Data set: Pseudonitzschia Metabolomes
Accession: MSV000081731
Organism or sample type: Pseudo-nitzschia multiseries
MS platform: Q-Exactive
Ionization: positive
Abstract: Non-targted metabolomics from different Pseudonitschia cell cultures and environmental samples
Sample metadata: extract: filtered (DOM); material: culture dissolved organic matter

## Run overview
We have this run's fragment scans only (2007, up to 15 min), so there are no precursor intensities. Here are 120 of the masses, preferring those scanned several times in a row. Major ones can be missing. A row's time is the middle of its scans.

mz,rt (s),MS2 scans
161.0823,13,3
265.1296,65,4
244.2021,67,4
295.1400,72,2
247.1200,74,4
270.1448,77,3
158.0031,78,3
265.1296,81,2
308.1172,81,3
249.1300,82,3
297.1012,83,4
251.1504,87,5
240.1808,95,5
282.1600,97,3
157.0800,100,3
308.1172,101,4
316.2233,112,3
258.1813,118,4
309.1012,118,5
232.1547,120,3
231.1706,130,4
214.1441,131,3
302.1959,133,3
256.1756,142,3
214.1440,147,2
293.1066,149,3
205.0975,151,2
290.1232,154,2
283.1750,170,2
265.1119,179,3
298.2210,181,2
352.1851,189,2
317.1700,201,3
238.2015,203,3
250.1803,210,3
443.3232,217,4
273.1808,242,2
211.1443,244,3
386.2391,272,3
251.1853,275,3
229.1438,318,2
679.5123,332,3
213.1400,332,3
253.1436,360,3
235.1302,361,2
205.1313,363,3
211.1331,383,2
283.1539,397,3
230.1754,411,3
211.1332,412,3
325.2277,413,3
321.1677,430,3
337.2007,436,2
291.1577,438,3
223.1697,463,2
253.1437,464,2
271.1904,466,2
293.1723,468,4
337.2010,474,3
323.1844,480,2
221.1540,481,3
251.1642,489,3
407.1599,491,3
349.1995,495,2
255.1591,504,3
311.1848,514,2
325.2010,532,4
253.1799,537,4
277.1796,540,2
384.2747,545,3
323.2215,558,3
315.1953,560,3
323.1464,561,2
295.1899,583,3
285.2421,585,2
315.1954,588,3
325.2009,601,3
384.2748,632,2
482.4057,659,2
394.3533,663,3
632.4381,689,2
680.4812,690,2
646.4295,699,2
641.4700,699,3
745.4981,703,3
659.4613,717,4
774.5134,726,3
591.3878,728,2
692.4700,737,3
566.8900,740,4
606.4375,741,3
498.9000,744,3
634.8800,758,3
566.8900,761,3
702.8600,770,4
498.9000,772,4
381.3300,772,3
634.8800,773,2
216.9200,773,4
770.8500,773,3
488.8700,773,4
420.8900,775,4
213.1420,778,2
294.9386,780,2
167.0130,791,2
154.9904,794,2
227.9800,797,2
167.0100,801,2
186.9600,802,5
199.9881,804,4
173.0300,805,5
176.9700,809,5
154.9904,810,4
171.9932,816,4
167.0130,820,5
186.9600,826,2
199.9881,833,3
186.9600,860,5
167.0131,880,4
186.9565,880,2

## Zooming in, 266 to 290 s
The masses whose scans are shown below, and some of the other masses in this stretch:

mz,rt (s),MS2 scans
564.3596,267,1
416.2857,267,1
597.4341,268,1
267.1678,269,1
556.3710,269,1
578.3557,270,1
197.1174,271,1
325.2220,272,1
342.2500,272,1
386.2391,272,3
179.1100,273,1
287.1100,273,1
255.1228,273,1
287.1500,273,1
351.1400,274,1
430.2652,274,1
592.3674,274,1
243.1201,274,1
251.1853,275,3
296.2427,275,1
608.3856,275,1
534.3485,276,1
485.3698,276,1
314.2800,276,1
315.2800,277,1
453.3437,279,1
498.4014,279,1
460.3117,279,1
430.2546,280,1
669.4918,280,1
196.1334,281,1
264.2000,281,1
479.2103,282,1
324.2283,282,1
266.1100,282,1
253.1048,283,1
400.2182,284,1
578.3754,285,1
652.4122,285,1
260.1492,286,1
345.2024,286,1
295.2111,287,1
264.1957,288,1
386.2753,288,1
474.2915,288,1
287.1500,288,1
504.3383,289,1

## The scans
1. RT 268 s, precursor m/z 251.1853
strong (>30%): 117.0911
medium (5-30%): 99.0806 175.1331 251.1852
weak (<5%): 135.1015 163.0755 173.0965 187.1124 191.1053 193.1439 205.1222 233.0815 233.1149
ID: C12H27O5+; most likely C12H26O5 as [M+H]+. No structure assigned.
Peaks:
99.0806 = C6H11O+
117.0911 = C6H13O2+
135.1015 = C6H15O3+
175.1331 = C9H19O3+ (C3H8O2 lost)
251.1852 = precursor

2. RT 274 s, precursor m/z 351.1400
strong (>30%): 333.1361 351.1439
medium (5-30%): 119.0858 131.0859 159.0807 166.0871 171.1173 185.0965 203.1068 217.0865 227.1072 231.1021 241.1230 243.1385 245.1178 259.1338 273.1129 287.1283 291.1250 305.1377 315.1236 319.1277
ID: Small ions: 171.1173 C13H15+, 131.0859 C10H11+, 119.0858 C9H11+. Formula: undetermined. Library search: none.

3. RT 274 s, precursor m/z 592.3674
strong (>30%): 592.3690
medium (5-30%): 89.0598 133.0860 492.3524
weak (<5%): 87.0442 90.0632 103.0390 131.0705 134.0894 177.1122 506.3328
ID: Tentative composition C28H51N5NaO7+. This ion alone may not settle the call.
Peaks:
87.0442 = C4H7O2+
103.0390 = C4H7O3+
492.3524 = C24H47N5NaO4+
592.3690 = precursor

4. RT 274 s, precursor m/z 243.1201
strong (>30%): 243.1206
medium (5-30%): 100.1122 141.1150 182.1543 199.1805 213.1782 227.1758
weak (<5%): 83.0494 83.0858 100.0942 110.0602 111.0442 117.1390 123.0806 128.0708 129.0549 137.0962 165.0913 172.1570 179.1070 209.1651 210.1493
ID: Composition C10H20NaO5+; not identified further. This ion alone may not settle the call.

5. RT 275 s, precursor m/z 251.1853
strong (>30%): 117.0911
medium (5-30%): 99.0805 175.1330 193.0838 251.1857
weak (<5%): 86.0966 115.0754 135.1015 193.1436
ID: Composition C12H27O5+; not identified further.
Peaks:
99.0805 = C6H11O+
117.0911 = C6H13O2+
135.1015 = C6H15O3+
175.1330 = C9H19O3+ (C3H8O2 lost)
251.1857 = precursor

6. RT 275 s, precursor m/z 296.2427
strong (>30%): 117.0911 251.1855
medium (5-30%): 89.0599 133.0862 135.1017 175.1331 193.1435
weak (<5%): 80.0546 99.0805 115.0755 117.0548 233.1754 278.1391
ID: [M+NH4]+ of C14H30O5; best candidate, uncertain: CCOCC(C)OCC(C)OCC(C)OCC(C)O.
Chance of each structure for C14H30O5 [M+NH4]+:
CCOCC(C)OCC(C)OCC(C)OCC(C)O: 0.62
2-[2-[2-(2-ethoxypropoxy)propoxy]propoxy]propan-1-ol, CCOC(C)COC(C)COC(C)COC(C)CO: 0.06
something else: 0.32
Peaks:
89.0599 = C4H9O2+
117.0911 = C6H13O2+
133.0862 = C6H13O3+
135.1017 = C6H15O3+
193.1435 = C9H21O4+
251.1855 = C12H27O5+ (C2H7N lost)

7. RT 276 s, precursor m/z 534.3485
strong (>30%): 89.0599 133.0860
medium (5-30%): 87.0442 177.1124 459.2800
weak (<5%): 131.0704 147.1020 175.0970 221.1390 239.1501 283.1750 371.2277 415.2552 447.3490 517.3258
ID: C23H52NO12+; most likely C23H48O12 as [M+NH4]+. No structure assigned.
Peaks:
87.0442 = C4H7O2+
89.0599 = C4H9O2+
133.0860 = C6H13O3+
177.1124 = C8H17O4+
459.2800 = C20H43O11+ (C3H9NO lost)

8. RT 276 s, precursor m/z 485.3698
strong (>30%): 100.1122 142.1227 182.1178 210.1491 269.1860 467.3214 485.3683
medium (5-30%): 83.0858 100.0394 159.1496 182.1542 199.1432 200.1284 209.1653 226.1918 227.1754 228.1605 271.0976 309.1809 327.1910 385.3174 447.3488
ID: C25H49N4O5+; most likely C25H48N4O5 as [M+H]+. No structure assigned. This scan alone may not settle the call.
Peaks:
83.0858 = C6H11+
100.0394 = C4H6NO2+
100.1122 = C6H14N+
142.1227 = C8H16NO+
159.1496 = C8H19N2O+
182.1178 = C10H16NO2+
182.1542 = C11H20NO+
200.1284 = C10H18NO3+
209.1653 = C12H21N2O+
210.1491 = C12H20NO2+
226.1918 = C12H24N3O+
227.1754 = C12H23N2O2+
228.1605 = C12H22NO3+
269.1860 = C14H25N2O3+
327.1910 = C16H27N2O5+
385.3174 = C20H41N4O3+
485.3683 = precursor

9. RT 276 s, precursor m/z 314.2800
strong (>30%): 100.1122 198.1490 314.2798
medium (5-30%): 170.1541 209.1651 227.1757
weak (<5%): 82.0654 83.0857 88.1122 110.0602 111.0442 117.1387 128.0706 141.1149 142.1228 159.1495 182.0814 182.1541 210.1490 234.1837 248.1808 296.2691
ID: C17H36N3O2+; most likely C17H35N3O2 as [M+H]+. No structure assigned.
Chance of each structure for C17H35N3O2 [M+H]+:
CCCCCNC(=O)CCCCC(=O)NCCCCCCN (in silico): 0.20
something else: 0.80
Peaks:
83.0857 = C6H11+
88.1122 = C5H14N+
100.1122 = C6H14N+
110.0602 = C6H8NO+
117.1387 = C6H17N2+
142.1228 = C8H16NO+
159.1495 = C8H19N2O+
170.1541 = C10H20NO+
182.1541 = C11H20NO+
198.1490 = C11H20NO2+
227.1757 = C12H23N2O2+ (C5H13N lost)
296.2691 = C17H34N3O+ (H2O lost)
314.2798 = precursor

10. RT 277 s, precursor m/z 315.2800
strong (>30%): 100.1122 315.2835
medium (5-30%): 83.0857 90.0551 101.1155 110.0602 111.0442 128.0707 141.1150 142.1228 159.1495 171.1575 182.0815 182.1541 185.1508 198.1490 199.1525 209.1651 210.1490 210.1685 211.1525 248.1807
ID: Small ions: 111.0442 C6H7O2+, 110.0602 C6H8NO+, 100.1122 C6H14N+, 90.0551 C3H8NO2+, 83.0857 C6H11+. Formula: undetermined. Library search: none.

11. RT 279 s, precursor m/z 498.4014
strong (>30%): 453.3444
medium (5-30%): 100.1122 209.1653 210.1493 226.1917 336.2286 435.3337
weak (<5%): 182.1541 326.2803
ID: Precursor loses C2H7N to 453.3444. Small ions: 100.1122 C6H14N+. Formula: undetermined. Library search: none.

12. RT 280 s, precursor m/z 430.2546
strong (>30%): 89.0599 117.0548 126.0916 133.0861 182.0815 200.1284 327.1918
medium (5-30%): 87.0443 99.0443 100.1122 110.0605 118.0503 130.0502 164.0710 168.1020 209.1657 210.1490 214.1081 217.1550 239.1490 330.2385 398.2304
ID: C20H36N3O7+; most likely C20H35N3O7 as [M+H]+. No structure assigned.
Peaks:
87.0443 = C4H7O2+
89.0599 = C4H9O2+
99.0443 = C5H7O2+
100.1122 = C6H14N+
110.0605 = C6H8NO+
117.0548 = C5H9O3+
118.0503 = C4H8NO3+
126.0916 = C7H12NO+
130.0502 = C5H8NO3+
133.0861 = C6H13O3+
164.0710 = C9H10NO2+
168.1020 = C9H14NO2+
182.0815 = C9H12NO3+
200.1284 = C10H18NO3+
209.1657 = C12H21N2O+
210.1490 = C12H20NO2+
214.1081 = C10H16NO4+
217.1550 = C10H21N2O3+
239.1490 = C10H23O6+
327.1918 = C16H27N2O5+
330.2385 = C16H32N3O4+
398.2304 = C19H32N3O6+ (CH4O lost)

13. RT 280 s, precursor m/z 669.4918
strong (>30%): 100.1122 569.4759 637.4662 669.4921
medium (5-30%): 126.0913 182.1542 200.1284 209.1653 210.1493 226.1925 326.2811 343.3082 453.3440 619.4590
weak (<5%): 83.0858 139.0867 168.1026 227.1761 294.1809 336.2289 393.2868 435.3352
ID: Precursor loses CH4O to 637.4662. Tentative formulas, best first: C34H65N6O7+, score 0.60. If right, neutral C34H64N6O7, [M+H]+. If C34H65N6O7+: fragment formulas: 637.4662 C33H61N6O6+, 569.4759 C30H61N6O4+, 453.3440 C24H45N4O4+, 393.2868 C21H37N4O3+, 343.3082 C18H39N4O2+, 336.2289 C18H30N3O3+, 326.2811 C18H36N3O2+, 294.1809 C15H24N3O3+, 227.1761 C12H23N2O2+, 226.1925 C12H24N3O+, 210.1493 C12H20NO2+, 209.1653 C12H21N2O+, 200.1284 C10H18NO3+, 182.1542 C11H20NO+, 168.1026 C9H14NO2+, 139.0867 C7H11N2O+, 126.0913 C7H12NO+, 100.1122 C6H14N+, 83.0858 C6H11+. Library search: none.

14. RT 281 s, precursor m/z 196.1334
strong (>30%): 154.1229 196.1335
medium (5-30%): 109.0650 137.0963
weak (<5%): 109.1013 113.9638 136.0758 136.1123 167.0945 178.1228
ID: Composition C11H18NO2+; not identified further.
Peaks:
109.0650 = C7H9O+ (C4H9NO lost)
109.1013 = C8H13+ (C3H5NO2 lost)
136.1123 = C9H14N+ (C2H4O2 lost)
137.0963 = C9H13O+ (C2H5NO lost)
154.1229 = C9H16NO+ (C2H2O lost)
178.1228 = C11H16NO+ (H2O lost)
196.1335 = precursor

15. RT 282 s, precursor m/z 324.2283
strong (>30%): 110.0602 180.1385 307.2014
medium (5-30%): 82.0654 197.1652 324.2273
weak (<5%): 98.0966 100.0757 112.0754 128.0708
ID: Composition C17H30N3O3+; not identified further.
Peaks:
82.0654 = C5H8N+
110.0602 = C6H8NO+
180.1385 = C11H18NO+
197.1652 = C11H21N2O+
307.2014 = C17H27N2O3+ (NH3 lost)
324.2273 = precursor

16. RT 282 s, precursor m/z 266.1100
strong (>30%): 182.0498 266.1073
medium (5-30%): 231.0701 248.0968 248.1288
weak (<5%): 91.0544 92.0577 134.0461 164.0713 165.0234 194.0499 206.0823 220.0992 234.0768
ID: C11H16N5OS+; most likely C11H15N5OS as [M+H]+. No structure assigned.
Chance of each structure for C11H15N5OS [M+H]+:
CSc1nc(NCC=C(C)CO)c2[nH]cnc2n1: 0.34
something else: 0.66
Peaks:
182.0498 = C6H8N5S+ (C5H8O lost)
231.0701 = C11H11N4S+ (H2O + NH3 lost)
248.0968 = C11H14N5S+ (H2O lost)
266.1073 = precursor

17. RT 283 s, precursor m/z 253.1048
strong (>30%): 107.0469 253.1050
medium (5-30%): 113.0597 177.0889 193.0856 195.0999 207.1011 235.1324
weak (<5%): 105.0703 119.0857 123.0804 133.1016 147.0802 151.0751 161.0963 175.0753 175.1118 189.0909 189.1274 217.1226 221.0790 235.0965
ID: C11H18NaO5+; most likely C11H18O5 as [M+Na]+. No structure assigned. This scan alone may not settle the call.
Peaks:
107.0469 = C5H8NaO+
113.0597 = C6H9O2+
119.0857 = C9H11+
123.0804 = C8H11O+
147.0802 = C10H11O+
177.0889 = C9H14NaO2+ (C2H4O3 lost)
193.0856 = C11H13O3+
195.0999 = C9H16NaO3+ (C2H2O2 lost)
253.1050 = precursor

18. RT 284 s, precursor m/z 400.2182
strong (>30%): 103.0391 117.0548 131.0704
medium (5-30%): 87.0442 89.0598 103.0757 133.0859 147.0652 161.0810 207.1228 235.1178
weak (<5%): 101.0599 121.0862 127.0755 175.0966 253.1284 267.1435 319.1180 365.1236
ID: Ion C16H34NO10+; neutral C16H30O10, RDBE 2; structure open.
Peaks:
87.0442 = C4H7O2+
89.0598 = C4H9O2+
101.0599 = C5H9O2+
103.0391 = C4H7O3+
103.0757 = C5H11O2+
117.0548 = C5H9O3+
121.0862 = C5H13O3+
127.0755 = C7H11O2+
131.0704 = C6H11O3+
133.0859 = C6H13O3+
147.0652 = C6H11O4+
161.0810 = C7H13O4+
175.0966 = C8H15O4+
207.1228 = C9H19O5+
235.1178 = C10H19O6+
253.1284 = C10H21O7+

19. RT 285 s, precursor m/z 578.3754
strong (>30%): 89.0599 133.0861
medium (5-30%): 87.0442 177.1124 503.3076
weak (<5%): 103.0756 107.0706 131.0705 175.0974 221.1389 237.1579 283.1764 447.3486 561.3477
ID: C25H56NO13+; most likely C25H52O13 as [M+NH4]+. No structure assigned. Likely class: Organooxygen compounds.
Peaks:
87.0442 = C4H7O2+
89.0599 = C4H9O2+
133.0861 = C6H13O3+
177.1124 = C8H17O4+
503.3076 = C22H47O12+ (C3H9NO lost)

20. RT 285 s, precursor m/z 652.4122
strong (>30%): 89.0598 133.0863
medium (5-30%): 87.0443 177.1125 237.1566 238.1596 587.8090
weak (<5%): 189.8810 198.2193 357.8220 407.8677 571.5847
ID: Likely HO-PEG14-OH, OCCOCCOCCOCCOCCOCCOCCOCCOCCOCCOCCOCCOCCOCCO (C28H58O15, [M+NH4]+). Likely class: Organooxygen compounds.
Chance of each structure for C28H58O15 [M+NH4]+:
HO-PEG14-OH, OCCOCCOCCOCCOCCOCCOCCOCCOCCOCCOCCOCCOCCOCCO: 0.84
something else: 0.16
Peaks:
87.0443 = C4H7O2+
89.0598 = C4H9O2+ (piece *CCOCCO)
133.0863 = C6H13O3+ (piece *CCOCCOCCO)
177.1125 = C8H17O4+ (piece *CCOCCOCCOCCO)

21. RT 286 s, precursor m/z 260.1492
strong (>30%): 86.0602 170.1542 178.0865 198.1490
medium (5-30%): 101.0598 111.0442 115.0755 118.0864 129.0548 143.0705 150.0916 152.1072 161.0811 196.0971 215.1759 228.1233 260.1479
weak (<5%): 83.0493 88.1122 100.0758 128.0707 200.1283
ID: C12H22NO5+; most likely C12H21NO5 as [M+H]+. No structure assigned.
Chance of each structure for C12H21NO5 [M+H]+:
O=C(O)CCCCCCC(=O)NCCCC(=O)O (in silico): 0.10
something else: 0.90
Peaks:
86.0602 = C4H8NO+
88.1122 = C5H14N+
101.0598 = C5H9O2+
111.0442 = C6H7O2+
115.0755 = C6H11O2+
118.0864 = C5H12NO2+
128.0707 = C6H10NO2+
129.0548 = C6H9O3+
143.0705 = C7H11O3+
150.0916 = C9H12NO+
152.1072 = C9H14NO+
161.0811 = C7H13O4+ (C5H9NO lost)
170.1542 = C10H20NO+ (C2H2O4 lost)
178.0865 = C10H12NO2+
196.0971 = C10H14NO3+
198.1490 = C11H20NO2+ (CH2O3 lost)
200.1283 = C10H18NO3+ (C2H4O2 lost)
228.1233 = C11H18NO4+ (CH4O lost)
260.1479 = precursor

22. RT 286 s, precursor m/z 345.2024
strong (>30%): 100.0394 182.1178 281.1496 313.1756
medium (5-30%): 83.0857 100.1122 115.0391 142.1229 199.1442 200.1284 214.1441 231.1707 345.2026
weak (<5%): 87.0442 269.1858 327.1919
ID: Likely COC(=O)CCC(=O)NCCCCCCNC(=O)CCC(=O)OC (C16H28N2O6, [M+H]+).
Chance of each structure for C16H28N2O6 [M+H]+:
COC(=O)CCC(=O)NCCCCCCNC(=O)CCC(=O)OC: 0.71
something else: 0.29
Peaks:
83.0857 = C6H11+
100.0394 = C4H6NO2+
100.1122 = C6H14N+
115.0391 = C5H7O3+ (piece *C(=O)CCC(=O)OC)
142.1229 = C8H16NO+
182.1178 = C10H16NO2+
199.1442 = C10H19N2O2+
200.1284 = C10H18NO3+ (piece *CCCCCNC(=O)CCC(=O)OC)
214.1441 = C11H20NO3+ (piece *CCCCCCNC(=O)CCC(=O)OC)
231.1707 = C11H23N2O3+ (piece *NCCCCCCNC(=O)CCC(=O)OC)
281.1496 = C14H21N2O4+
313.1756 = C15H25N2O5+ (CH4O lost)
345.2026 = precursor

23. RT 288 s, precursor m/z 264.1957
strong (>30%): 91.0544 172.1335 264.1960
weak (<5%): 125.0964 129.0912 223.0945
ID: C16H26NO2+; most likely C16H26NO2 as [M]+. No structure assigned.
Chance of each structure:
COC(=O)CCCCC[N+](C)(C)Cc1ccccc1 as [M]+ (in silico): 0.21
methyl 6-[benzyl(ethyl)amino]hexanoate, CCN(CCCCCC(=O)OC)Cc1ccccc1 as [M+H]+: 0.09
something else: 0.70
Peaks:
91.0544 = C7H7+
129.0912 = C7H13O2+
172.1335 = C9H18NO2+ (C7H8 lost)
264.1960 = precursor

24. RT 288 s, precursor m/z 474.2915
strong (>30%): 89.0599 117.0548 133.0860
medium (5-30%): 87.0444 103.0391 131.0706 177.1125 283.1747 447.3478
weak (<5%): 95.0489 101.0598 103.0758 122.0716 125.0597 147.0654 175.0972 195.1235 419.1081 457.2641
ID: C20H44NO11+; most likely C20H40O11 as [M+NH4]+. No structure assigned.
Chance of each structure for C20H40O11 [M+NH4]+:
COCCOCCOCCOCCOCCOCCOCCOCCOCC(=O)OC: 0.34
something else: 0.66
Peaks:
87.0444 = C4H7O2+
89.0599 = C4H9O2+
101.0598 = C5H9O2+
103.0391 = C4H7O3+
117.0548 = C5H9O3+
131.0706 = C6H11O3+
133.0860 = C6H13O3+
177.1125 = C8H17O4+
283.1747 = C12H27O7+

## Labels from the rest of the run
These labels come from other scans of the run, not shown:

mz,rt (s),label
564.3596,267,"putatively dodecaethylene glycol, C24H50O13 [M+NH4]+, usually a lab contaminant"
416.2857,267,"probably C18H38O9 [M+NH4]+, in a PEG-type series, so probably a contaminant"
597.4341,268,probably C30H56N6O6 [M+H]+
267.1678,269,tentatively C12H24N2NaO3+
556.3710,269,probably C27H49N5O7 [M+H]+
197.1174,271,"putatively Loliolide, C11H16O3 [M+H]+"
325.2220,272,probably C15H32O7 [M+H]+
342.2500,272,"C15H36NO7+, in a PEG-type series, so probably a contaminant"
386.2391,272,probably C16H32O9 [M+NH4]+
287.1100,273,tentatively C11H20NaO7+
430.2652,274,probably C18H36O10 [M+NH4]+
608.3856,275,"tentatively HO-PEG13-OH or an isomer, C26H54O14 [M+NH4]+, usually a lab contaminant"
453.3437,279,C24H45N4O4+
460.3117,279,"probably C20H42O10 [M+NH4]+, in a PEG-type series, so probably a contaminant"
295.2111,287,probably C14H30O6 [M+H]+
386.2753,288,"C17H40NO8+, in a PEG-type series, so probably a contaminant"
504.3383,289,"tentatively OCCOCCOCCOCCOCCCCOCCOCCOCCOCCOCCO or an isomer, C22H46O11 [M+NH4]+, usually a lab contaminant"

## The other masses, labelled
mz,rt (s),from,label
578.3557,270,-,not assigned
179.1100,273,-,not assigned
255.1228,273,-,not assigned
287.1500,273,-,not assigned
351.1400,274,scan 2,not assigned
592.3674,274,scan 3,tentatively C28H51N5NaO7+
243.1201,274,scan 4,probably C10H20NaO5+
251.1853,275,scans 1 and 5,probably C12H26O5 [M+H]+
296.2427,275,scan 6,"tentatively CCOCC(C)OCC(C)OCC(C)OCC(C)O, C14H30O5 [M+NH4]+, usually a lab contaminant"
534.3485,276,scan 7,"probably C23H48O12 [M+NH4]+, in a PEG-type series, so probably a contaminant"
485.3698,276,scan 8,probably C25H48N4O5 [M+H]+
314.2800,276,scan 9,probably C17H35N3O2 [M+H]+
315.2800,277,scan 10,not assigned
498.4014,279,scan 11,not assigned
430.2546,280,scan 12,probably C20H35N3O7 [M+H]+
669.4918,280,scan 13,not assigned
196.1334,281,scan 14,C11H18NO2+
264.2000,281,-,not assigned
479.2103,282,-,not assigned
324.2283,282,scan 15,C17H30N3O3+
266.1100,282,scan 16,probably C11H15N5OS [M+H]+
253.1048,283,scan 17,probably C11H18O5 [M+Na]+
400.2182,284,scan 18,C16H34NO10+
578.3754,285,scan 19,"probably C25H52O13 [M+NH4]+, in a PEG-type series, so probably a contaminant"
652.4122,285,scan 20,"likely HO-PEG14-OH, C28H58O15 [M+NH4]+, usually a lab contaminant"
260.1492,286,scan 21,probably C12H21NO5 [M+H]+
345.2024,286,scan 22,"likely COC(=O)CCC(=O)NCCCCCCNC(=O)CCC(=O)OC, C16H28N2O6 [M+H]+, usually a lab contaminant"
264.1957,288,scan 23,probably C16H26NO2 [M]+
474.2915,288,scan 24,probably C20H40O11 [M+NH4]+
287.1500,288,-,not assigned